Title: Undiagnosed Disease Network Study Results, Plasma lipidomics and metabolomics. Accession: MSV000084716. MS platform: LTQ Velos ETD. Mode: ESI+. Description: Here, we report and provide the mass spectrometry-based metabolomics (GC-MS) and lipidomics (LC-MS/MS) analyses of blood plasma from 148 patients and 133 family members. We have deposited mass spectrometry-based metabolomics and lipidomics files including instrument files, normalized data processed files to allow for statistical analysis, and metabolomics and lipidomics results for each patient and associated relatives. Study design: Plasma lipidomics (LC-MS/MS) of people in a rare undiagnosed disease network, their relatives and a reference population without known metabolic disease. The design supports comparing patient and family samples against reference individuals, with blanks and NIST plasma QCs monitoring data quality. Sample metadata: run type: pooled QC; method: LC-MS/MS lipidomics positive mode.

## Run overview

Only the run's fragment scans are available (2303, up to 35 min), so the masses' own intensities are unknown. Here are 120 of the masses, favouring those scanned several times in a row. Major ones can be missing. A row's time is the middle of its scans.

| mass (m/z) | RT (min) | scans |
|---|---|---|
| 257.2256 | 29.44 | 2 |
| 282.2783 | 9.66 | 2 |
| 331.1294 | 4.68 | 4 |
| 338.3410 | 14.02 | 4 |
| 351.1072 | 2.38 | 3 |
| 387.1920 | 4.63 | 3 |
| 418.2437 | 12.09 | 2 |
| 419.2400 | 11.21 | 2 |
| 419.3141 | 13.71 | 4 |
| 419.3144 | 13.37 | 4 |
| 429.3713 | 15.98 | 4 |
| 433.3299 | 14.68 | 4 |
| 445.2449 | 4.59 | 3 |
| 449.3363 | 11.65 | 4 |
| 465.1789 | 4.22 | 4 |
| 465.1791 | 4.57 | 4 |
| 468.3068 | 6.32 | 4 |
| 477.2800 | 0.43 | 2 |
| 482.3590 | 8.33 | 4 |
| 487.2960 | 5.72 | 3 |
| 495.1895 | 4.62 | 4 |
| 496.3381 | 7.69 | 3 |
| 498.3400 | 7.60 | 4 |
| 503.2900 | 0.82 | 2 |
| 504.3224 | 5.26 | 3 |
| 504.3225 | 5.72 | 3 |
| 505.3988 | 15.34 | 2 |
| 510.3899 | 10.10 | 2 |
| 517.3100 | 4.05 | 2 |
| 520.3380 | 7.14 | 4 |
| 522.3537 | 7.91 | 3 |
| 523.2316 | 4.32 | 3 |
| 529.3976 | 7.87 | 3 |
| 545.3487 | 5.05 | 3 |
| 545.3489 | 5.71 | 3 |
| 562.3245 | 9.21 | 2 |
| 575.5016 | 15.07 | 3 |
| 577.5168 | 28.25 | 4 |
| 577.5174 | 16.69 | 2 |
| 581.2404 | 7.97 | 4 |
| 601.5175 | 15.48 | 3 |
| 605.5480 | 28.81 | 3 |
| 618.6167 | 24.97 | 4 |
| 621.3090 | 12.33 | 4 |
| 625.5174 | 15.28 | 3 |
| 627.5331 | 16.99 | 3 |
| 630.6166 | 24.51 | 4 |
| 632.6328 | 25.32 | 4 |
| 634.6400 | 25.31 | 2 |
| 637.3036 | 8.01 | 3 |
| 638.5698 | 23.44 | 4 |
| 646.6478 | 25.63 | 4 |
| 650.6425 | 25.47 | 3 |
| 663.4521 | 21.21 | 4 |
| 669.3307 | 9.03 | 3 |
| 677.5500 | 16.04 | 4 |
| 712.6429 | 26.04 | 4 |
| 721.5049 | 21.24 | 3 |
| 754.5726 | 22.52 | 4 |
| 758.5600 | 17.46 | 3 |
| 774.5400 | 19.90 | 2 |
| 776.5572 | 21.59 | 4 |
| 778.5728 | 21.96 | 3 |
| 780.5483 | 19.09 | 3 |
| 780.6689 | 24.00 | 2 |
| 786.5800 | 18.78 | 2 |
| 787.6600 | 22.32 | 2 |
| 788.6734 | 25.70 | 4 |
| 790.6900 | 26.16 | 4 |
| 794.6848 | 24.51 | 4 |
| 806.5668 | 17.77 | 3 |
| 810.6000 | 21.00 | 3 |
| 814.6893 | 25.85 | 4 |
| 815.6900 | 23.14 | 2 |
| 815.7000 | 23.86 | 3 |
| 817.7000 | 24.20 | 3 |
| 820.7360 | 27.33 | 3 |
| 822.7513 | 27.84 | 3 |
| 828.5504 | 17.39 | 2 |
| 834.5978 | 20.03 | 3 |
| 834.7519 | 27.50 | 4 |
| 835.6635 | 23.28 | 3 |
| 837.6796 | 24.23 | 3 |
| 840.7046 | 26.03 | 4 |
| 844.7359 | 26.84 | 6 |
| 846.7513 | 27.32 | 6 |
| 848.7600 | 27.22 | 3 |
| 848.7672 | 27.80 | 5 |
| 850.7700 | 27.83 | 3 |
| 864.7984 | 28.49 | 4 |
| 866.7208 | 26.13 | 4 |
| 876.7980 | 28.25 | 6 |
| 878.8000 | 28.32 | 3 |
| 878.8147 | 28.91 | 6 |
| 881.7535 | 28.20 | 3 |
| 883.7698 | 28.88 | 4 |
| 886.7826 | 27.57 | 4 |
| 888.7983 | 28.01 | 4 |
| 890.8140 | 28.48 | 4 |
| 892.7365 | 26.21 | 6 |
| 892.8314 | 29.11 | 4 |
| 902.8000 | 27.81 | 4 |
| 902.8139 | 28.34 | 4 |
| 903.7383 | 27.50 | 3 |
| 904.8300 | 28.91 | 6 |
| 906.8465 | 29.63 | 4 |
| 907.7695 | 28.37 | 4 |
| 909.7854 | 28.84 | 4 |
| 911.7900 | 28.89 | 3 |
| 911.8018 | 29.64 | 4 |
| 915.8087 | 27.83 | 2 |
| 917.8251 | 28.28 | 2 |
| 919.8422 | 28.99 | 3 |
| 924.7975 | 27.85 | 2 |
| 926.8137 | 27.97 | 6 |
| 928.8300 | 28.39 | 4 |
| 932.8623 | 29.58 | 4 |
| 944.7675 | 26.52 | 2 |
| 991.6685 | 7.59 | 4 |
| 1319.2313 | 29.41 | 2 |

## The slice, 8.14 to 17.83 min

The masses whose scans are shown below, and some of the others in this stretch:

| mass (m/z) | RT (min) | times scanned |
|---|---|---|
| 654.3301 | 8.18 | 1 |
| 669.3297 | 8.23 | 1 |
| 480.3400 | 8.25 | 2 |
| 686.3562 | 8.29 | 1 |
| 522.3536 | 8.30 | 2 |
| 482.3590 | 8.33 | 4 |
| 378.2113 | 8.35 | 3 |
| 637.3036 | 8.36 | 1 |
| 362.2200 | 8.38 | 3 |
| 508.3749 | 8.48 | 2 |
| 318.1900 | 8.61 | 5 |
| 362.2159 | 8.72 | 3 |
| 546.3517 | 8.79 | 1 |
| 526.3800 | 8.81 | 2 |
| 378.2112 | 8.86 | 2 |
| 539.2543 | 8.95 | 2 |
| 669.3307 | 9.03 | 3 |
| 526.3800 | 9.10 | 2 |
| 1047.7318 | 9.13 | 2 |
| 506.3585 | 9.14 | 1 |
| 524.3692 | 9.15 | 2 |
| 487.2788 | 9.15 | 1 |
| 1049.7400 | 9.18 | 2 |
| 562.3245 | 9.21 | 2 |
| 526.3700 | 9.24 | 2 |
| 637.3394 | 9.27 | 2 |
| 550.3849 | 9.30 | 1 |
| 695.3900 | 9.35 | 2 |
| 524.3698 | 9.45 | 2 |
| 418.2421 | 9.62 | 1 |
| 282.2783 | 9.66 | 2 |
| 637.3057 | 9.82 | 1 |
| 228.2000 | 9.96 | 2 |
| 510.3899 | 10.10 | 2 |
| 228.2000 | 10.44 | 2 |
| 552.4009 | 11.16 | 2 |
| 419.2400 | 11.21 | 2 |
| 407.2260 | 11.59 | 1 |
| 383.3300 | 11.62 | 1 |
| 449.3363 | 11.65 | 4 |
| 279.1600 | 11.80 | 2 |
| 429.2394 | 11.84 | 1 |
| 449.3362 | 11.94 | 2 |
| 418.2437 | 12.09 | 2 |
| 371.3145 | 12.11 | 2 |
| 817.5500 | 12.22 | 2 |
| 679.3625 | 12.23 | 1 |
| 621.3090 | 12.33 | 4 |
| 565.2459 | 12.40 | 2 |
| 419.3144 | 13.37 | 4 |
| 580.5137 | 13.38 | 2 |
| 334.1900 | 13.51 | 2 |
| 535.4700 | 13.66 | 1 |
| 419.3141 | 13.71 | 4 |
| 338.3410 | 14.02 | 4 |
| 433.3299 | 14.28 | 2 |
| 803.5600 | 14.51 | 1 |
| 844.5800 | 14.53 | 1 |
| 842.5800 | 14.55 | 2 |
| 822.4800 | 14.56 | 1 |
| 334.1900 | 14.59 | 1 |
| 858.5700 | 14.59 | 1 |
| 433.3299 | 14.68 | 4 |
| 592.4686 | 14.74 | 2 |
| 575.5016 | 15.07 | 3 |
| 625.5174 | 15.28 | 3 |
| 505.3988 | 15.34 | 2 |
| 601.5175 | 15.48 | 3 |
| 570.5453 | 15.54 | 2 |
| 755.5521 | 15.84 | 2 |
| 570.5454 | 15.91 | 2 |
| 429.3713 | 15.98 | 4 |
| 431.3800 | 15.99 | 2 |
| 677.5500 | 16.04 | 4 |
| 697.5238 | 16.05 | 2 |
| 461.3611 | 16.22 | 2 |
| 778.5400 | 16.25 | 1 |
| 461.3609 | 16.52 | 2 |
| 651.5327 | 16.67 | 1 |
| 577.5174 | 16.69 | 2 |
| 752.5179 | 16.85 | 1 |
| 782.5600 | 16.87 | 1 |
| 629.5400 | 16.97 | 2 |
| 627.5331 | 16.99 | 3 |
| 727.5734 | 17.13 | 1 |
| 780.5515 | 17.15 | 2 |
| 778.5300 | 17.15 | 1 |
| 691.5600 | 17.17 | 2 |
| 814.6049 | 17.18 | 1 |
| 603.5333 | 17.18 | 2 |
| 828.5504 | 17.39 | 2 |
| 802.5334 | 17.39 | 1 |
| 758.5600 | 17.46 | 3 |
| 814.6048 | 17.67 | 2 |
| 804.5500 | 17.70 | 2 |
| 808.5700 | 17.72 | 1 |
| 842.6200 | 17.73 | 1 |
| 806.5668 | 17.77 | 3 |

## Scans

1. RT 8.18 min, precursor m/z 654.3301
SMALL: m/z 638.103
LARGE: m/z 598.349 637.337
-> Best ion formula, uncertain: C33H54NO8P2+. This scan alone may not settle the call. Some main peaks are unassigned, so the spectrum may be mixed.

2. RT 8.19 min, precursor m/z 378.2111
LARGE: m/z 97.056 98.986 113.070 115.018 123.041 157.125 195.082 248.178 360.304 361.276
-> Unassigned.

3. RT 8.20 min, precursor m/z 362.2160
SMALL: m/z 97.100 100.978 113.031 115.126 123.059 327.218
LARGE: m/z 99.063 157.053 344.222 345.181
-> Composition C17H32NO7+; not identified further. This scan alone may not settle the call.

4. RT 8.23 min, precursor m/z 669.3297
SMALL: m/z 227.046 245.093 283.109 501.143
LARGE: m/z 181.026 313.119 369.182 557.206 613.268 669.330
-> Candidate ion formulas, none certain: C34H55O9P2+, score 0.26. Mass differences fit C4H8 to 613.268.

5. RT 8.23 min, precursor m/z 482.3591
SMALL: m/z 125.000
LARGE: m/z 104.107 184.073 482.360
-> Probably LPC O-16:0, C24H52NO6P, as [M+H]+.
Peaks: 482.360 precursor; 184.073 C5H15NO4P+; 125.000 C2H6O4P+; 104.107 C5H14NO+

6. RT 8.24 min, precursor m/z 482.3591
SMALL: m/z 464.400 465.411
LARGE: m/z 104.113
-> Composition C24H53NO6P+; not identified further. This scan alone may not settle the call. Some main peaks are unassigned, so the spectrum may be mixed.

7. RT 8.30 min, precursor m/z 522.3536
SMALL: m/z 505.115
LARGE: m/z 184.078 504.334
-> Composition C26H53NO7P+; not identified further. This scan alone may not settle the call. Some main peaks are unassigned, so the spectrum may be mixed.

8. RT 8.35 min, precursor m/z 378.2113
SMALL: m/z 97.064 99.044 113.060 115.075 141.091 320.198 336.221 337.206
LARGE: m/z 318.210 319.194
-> Best ion formula, uncertain: C17H32NO8+. The call may need more than this one scan. Some main peaks are unassigned, so the spectrum may be mixed.

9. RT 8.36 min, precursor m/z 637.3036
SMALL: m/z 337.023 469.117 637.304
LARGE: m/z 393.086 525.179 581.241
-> Candidate ion formulas, none certain: C33H51O8P2+, score 0.41. Mass differences fit C4H8 to 581.241.

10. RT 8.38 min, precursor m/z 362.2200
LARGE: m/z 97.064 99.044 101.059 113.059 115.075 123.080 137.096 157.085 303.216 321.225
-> Low-mass fragments fit 157.085 C8H13O3+, 137.096 C9H13O+, 123.080 C8H11O+, 115.075 C6H11O2+, 113.059 C6H9O2+, 101.059 C5H9O2+, 99.044 C5H7O2+, 97.064 C6H9O+.

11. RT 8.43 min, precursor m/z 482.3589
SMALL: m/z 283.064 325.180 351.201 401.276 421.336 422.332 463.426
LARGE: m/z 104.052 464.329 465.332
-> Best ion formula, uncertain: C24H53NO6P+. This scan alone may not settle the call.

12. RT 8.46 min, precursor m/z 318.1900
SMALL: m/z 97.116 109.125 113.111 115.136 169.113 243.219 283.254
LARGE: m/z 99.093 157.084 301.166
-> Best ion formula, uncertain: C15H28NO6+. This scan alone may not settle the call.

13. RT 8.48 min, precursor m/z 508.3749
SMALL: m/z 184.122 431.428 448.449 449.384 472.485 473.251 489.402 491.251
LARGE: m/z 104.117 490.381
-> Best ion formula, uncertain: C26H55NO6P+. This scan alone may not settle the call.

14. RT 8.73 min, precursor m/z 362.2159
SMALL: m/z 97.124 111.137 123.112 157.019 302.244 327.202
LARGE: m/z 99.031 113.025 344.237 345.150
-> Composition C17H32NO7+; not identified further. This scan alone may not settle the call.

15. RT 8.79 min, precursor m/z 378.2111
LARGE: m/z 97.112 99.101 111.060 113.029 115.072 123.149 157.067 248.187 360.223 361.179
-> Best ion formula, uncertain: C17H32NO8+. This scan alone may not settle the call.

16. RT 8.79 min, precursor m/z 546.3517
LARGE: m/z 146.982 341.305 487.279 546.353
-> Probably LPC 18:0, C26H54NO7P, as [M+Na]+.
Peaks: 546.353 precursor; 487.279 C23H45NaO7P+ (loss of C3H9N); 341.305 C21H41O3+; 146.982 C2H5NaO4P+

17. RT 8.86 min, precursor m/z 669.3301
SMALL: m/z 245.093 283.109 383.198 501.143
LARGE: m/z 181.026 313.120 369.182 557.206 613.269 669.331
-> Candidate ion formulas, none certain: C34H55O9P2+, score 0.16. Mass differences fit C4H8 to 613.269.

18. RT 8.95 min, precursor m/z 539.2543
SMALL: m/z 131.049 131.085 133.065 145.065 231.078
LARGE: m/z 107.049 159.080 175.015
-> Candidate ion formulas, none certain: C31H40O6P+, score 0.34. Low-mass fragments fit 131.085 C10H11+, 107.049 C7H7O+.

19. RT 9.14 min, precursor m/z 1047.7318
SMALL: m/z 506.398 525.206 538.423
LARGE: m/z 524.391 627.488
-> Composition C52H109N2O14P2+; not identified further. This scan alone may not settle the call. Some main peaks are unassigned, so the spectrum may be mixed.

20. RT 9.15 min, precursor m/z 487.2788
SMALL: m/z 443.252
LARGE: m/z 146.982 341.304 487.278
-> Ion C23H45NaO7P+, likely [M+Na]+ of C23H45O7P; structure open.
Structure candidates for C23H45O7P [M+Na]+, most likely first: CCCCCCCCCCCCCCCCCC(=O)OCC(O)COP1(=O)OCCO1 (in silico), p=19%; none of these, p=81%
Peaks: 487.278 precursor; 443.252 C21H41NaO6P+ (loss of C2H4O); 341.304 C21H41O3+ (loss of C2H4NaO4P); 146.982 C2H5NaO4P+

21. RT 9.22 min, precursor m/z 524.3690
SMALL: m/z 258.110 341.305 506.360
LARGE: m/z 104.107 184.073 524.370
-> LPC 18:0, C26H54NO7P, [M+H]+; lysophosphatidylcholine by its class-specific fragments.
Peaks: 524.370 precursor; 506.360 C26H53NO6P+ (loss of H2O); 184.073 C5H15NO4P+; 104.107 C5H14NO+

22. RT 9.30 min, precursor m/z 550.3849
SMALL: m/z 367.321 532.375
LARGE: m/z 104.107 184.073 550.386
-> lysophosphatidylcholine; LPC 20:1; C28H56NO7P; [M+H]+.
Peaks: 550.386 precursor; 532.375 C28H55NO6P+ (loss of H2O); 184.073 C5H15NO4P+; 104.107 C5H14NO+

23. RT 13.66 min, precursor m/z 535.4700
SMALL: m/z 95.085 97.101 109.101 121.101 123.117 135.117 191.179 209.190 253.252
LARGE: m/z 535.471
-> Composition C34H63O4+; not identified further. Likely class: Glycerolipids.
Peaks: 535.471 precursor; 253.252 C17H33O+; 209.190 C14H25O+; 191.179 C14H23+; 135.117 C10H15+; 123.117 C9H15+; 121.101 C9H13+; 109.101 C8H13+; 97.101 C7H13+; 95.085 C7H11+

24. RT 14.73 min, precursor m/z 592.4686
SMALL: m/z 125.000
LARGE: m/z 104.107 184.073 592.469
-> [M+H]+ of LPC O-24:1, C32H66NO6P.
Peaks: 592.469 precursor; 184.073 C5H15NO4P+; 104.107 C5H14NO+

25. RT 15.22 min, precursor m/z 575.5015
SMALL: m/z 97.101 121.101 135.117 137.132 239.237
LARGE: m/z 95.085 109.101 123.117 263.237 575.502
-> Composition C37H67O4+; not identified further.
Peaks: 575.502 precursor; 263.237 C18H31O+; 239.237 C16H31O+; 137.132 C10H17+; 135.117 C10H15+; 123.117 C9H15+; 121.101 C9H13+; 109.101 C8H13+; 97.101 C7H13+; 95.085 C7H11+

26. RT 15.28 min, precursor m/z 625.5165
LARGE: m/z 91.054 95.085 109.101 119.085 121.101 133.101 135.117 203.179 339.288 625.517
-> Ion C41H69O4+, likely [M+H-H2O]+ of C41H70O5; structure open. Likely class: Glycerolipids.
Peaks: 625.517 precursor; 339.288 C21H39O3+; 203.179 C15H23+; 135.117 C10H15+; 133.101 C10H13+; 121.101 C9H13+; 119.085 C9H11+; 109.101 C8H13+; 95.085 C7H11+; 91.054 C7H7+

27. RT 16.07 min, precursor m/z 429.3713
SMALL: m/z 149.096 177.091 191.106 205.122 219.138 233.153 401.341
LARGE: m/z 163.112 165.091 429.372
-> Composition C29H49O2+; not identified further.
Peaks: 429.372 precursor; 401.341 C27H45O2+ (loss of C2H4); 233.153 C15H21O2+ (loss of C14H28); 219.138 C14H19O2+; 205.122 C13H17O2+; 191.106 C12H15O2+; 177.091 C11H13O2+; 165.091 C10H13O2+; 163.112 C11H15O+; 149.096 C10H13O+

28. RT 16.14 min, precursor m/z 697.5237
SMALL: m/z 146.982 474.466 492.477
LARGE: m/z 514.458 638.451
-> [M+Na]+ of SM 32:1;O2, C37H75N2O6P.
Peaks: 638.451 C34H66NNaO6P+ (loss of C3H9N); 514.458 C32H61NNaO2+ (loss of C5H14NO4P); 146.982 C2H5NaO4P+

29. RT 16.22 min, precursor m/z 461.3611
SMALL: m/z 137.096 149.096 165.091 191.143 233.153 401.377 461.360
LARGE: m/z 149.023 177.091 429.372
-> Best ion formula, uncertain: C29H49O4+.
Peaks: 461.360 precursor; 233.153 C15H21O2+; 191.143 C13H19O+; 177.091 C11H13O2+; 165.091 C10H13O2+; 149.096 C10H13O+; 149.023 C8H5O3+; 137.096 C9H13O+

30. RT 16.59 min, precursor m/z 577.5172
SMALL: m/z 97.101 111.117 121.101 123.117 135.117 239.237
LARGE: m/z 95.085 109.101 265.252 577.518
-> Composition C37H69O4+; not identified further.
Peaks: 577.518 precursor; 265.252 C18H33O+; 239.237 C16H31O+; 135.117 C10H15+; 123.117 C9H15+; 121.101 C9H13+; 111.117 C8H15+; 109.101 C8H13+; 97.101 C7H13+; 95.085 C7H11+

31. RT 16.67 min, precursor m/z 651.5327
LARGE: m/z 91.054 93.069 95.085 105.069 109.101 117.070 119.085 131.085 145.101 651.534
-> Ion C43H71O4+, likely [M+H-H2O]+ of C43H72O5; structure open.
Peaks: 651.534 precursor; 145.101 C11H13+; 131.085 C10H11+; 119.085 C9H11+; 117.070 C9H9+; 109.101 C8H13+; 105.069 C8H9+; 95.085 C7H11+; 93.069 C7H9+; 91.054 C7H7+

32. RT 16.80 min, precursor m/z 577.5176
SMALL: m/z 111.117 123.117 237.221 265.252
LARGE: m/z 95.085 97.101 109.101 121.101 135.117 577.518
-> Composition C37H69O4+; not identified further. Likely class: Glycerolipids.
Peaks: 577.518 precursor; 265.252 C18H33O+; 237.221 C16H29O+; 135.117 C10H15+; 123.117 C9H15+; 121.101 C9H13+; 111.117 C8H15+; 109.101 C8H13+; 97.101 C7H13+; 95.085 C7H11+

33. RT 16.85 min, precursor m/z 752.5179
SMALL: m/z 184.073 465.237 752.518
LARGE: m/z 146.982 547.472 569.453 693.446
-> Ion C40H76NNaO8P+, likely [M+Na]+ of C40H76NO8P; structure open. Likely class: Glycerophospholipids.
Peaks: 752.518 precursor; 693.446 C37H67NaO8P+ (loss of C3H9N); 547.472 C35H63O4+; 465.237 C23H39NaO6P+; 146.982 C2H5NaO4P+

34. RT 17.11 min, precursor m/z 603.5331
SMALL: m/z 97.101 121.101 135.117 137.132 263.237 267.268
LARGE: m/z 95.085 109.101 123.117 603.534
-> Ion C39H71O4+, likely [M+H-H2O]+ of C39H72O5; structure open.
Peaks: 603.534 precursor; 267.268 C18H35O+; 263.237 C18H31O+; 137.132 C10H17+; 135.117 C10H15+; 123.117 C9H15+; 121.101 C9H13+; 109.101 C8H13+; 97.101 C7H13+; 95.085 C7H11+

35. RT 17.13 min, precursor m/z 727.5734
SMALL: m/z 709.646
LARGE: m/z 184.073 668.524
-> Fragments are those of a sphingomyelin. Mass fits SM 36:3;O2, C41H79N2O6P, as [M+H]+. Sum composition; the individual chains are not resolved.
Peaks: 668.524 C38H73N2O5P+•; 184.073 C5H15NO4P+

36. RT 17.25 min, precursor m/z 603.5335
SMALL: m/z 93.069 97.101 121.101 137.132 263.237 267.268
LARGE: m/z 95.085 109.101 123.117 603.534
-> Ion C39H71O4+, likely [M+H-H2O]+ of C39H72O5; structure open. Likely class: Glycerolipids.
Peaks: 603.534 precursor; 267.268 C18H35O+; 263.237 C18H31O+; 137.132 C10H17+; 123.117 C9H15+; 121.101 C9H13+; 109.101 C8H13+; 97.101 C7H13+; 95.085 C7H11+; 93.069 C7H9+

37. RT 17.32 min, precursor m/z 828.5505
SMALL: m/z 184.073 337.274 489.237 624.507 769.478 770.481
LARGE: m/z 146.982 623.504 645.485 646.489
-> Ion C46H80NNaO8P+, likely [M+Na]+ of C46H80NO8P; structure open.
Peaks: 769.478 C43H71NaO8P+ (loss of C3H9N); 623.504 C41H67O4+; 489.237 C25H39NaO6P+; 337.274 C21H37O3+; 146.982 C2H5NaO4P+

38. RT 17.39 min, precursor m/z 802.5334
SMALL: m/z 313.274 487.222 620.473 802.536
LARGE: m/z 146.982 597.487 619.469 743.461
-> Ion C44H78NNaO8P+, likely [M+Na]+ of C44H78NO8P; structure open. Likely class: Glycerophospholipids.
Peaks: 802.536 precursor; 743.461 C41H69NaO8P+ (loss of C3H9N); 597.487 C39H65O4+; 487.222 C25H37NaO6P+; 313.274 C19H37O3+; 146.982 C2H5NaO4P+

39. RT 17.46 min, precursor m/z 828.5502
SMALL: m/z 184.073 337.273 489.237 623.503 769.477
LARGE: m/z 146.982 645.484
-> Ion C46H80NNaO8P+, likely [M+Na]+ of C46H80NO8P; structure open.
Peaks: 769.477 C43H71NaO8P+ (loss of C3H9N); 623.503 C41H67O4+; 489.237 C25H39NaO6P+; 337.273 C21H37O3+; 146.982 C2H5NaO4P+

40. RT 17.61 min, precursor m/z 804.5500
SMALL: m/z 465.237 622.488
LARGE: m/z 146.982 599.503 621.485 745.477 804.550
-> Ion C44H80NNaO8P+, likely [M+Na]+ of C44H80NO8P; structure open.
Peaks: 804.550 precursor; 745.477 C41H71NaO8P+ (loss of C3H9N); 599.503 C39H67O4+; 465.237 C23H39NaO6P+; 146.982 C2H5NaO4P+

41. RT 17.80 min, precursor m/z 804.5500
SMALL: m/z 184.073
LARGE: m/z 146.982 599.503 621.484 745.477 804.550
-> Ion C44H80NNaO8P+, likely [M+Na]+ of C44H80NO8P; structure open.
Peaks: 804.550 precursor; 745.477 C41H71NaO8P+ (loss of C3H9N); 599.503 C39H67O4+; 146.982 C2H5NaO4P+

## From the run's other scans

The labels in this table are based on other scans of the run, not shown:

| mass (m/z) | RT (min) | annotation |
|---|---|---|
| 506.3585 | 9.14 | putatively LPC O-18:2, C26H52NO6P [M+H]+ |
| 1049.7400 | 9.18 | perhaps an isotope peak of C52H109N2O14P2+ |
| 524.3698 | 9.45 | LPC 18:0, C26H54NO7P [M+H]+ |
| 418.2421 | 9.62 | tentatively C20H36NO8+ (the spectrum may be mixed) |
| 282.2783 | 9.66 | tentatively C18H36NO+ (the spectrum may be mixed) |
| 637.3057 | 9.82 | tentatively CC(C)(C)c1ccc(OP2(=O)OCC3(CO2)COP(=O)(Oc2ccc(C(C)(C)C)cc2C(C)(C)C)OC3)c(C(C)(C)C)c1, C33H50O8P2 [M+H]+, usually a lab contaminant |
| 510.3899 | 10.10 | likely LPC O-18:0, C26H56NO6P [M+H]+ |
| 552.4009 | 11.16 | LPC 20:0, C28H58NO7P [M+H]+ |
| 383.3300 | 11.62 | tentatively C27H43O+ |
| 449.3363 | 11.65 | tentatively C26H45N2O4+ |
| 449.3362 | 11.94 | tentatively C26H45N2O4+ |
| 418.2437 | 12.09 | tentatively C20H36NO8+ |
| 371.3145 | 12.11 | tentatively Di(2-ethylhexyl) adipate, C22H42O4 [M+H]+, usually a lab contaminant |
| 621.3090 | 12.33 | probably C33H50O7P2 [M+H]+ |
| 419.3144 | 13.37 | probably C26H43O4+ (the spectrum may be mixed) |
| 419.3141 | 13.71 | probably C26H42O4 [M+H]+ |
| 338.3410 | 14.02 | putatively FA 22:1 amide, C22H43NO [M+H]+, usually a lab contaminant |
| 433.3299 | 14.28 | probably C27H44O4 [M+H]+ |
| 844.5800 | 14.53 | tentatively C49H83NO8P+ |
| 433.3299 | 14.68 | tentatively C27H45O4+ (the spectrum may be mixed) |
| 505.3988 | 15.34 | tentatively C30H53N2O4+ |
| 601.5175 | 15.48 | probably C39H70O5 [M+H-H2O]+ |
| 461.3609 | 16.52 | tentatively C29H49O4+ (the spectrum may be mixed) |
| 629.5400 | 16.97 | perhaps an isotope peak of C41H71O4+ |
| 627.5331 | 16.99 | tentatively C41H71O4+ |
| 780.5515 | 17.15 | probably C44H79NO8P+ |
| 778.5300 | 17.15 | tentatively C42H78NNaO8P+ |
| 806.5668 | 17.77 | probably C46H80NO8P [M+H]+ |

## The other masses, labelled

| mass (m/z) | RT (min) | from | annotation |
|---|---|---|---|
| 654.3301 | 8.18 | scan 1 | tentatively C33H54NO8P2+ (the spectrum may be mixed) |
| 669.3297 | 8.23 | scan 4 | not assigned |
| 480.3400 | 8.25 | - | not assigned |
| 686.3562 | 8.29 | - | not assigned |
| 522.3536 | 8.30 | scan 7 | probably C26H53NO7P+ (the spectrum may be mixed) |
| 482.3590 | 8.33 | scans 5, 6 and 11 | likely LPC O-16:0, C24H52NO6P [M+H]+ |
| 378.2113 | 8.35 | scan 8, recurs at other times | tentatively C17H32NO8+ (the spectrum may be mixed) (perhaps background, or a peak's tail) |
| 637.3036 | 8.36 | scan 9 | not assigned |
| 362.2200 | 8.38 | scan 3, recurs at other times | probably C17H32NO7+ (perhaps background, or a peak's tail) |
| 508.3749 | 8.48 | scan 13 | tentatively C26H55NO6P+ |
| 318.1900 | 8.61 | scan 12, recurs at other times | tentatively C15H28NO6+ (perhaps background, or a peak's tail) |
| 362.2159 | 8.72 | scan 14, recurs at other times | probably C17H32NO7+ (perhaps background, or a peak's tail) |
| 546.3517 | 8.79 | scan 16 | likely LPC 18:0, C26H54NO7P [M+Na]+ |
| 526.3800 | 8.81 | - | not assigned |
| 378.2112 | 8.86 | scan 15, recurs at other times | tentatively C17H32NO8+ (perhaps background, or a peak's tail) |
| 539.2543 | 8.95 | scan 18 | not assigned |
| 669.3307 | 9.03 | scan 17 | not assigned |
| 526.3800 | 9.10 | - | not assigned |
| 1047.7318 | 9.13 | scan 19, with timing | probably [2M+H]+ of the molecule that gives 524.3692 (LPC 18:0) |
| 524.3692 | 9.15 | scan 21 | LPC 18:0, C26H54NO7P [M+H]+ |
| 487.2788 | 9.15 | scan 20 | probably C23H45O7P [M+Na]+ |
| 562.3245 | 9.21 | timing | probably [M+K]+ of the molecule that gives 524.3692 (LPC 18:0) |
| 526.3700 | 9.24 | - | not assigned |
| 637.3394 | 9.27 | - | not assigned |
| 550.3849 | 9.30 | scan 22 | LPC 20:1, C28H56NO7P [M+H]+ |
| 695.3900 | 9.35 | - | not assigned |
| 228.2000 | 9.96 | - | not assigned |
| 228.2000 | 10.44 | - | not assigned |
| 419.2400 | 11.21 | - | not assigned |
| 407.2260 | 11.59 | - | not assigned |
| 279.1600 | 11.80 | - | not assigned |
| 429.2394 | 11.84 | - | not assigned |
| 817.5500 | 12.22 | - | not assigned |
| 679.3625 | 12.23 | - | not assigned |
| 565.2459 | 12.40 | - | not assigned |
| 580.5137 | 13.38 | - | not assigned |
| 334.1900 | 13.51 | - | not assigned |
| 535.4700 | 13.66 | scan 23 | C34H63O4+ |
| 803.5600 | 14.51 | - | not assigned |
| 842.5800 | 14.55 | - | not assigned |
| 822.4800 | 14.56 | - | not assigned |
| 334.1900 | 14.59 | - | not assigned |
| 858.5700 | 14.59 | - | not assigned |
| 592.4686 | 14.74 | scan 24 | LPC O-24:1, C32H66NO6P [M+H]+ |
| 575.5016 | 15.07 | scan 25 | C37H67O4+ |
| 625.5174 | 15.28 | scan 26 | probably C41H70O5 [M+H-H2O]+ |
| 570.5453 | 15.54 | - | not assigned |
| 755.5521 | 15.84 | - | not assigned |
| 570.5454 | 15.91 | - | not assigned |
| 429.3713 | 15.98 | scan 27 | C29H49O2+ |
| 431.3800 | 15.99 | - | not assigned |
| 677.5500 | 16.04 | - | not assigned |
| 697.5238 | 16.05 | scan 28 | SM 32:1;O2, C37H75N2O6P [M+Na]+ |
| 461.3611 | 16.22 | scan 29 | tentatively C29H49O4+ |
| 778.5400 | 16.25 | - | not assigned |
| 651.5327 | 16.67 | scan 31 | probably C43H72O5 [M+H-H2O]+ |
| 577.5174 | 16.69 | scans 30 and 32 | C37H69O4+ |
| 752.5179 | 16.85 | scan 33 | probably C40H76NO8P [M+Na]+ |
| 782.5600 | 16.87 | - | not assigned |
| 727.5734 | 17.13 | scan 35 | SM 36:3;O2, C41H79N2O6P [M+H]+ |
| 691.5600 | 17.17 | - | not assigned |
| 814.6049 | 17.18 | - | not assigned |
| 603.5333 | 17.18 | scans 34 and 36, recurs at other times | probably C39H72O5 [M+H-H2O]+ (perhaps background, or a peak's tail) |
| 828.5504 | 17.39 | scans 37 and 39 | probably C46H80NO8P [M+Na]+ |
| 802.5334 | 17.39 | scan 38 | probably C44H78NO8P [M+Na]+ |
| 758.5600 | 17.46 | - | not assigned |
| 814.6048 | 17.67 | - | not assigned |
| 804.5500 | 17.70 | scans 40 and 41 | probably C44H80NO8P [M+Na]+ |
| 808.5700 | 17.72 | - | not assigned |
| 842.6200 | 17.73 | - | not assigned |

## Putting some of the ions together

- At 9.15 min, 3 masses probably come from one molecule, LPC 18:0 (C26H54NO7P): 524.3692 [M+H]+, 562.3245 [M+K]+ and 1047.7318 [2M+H]+.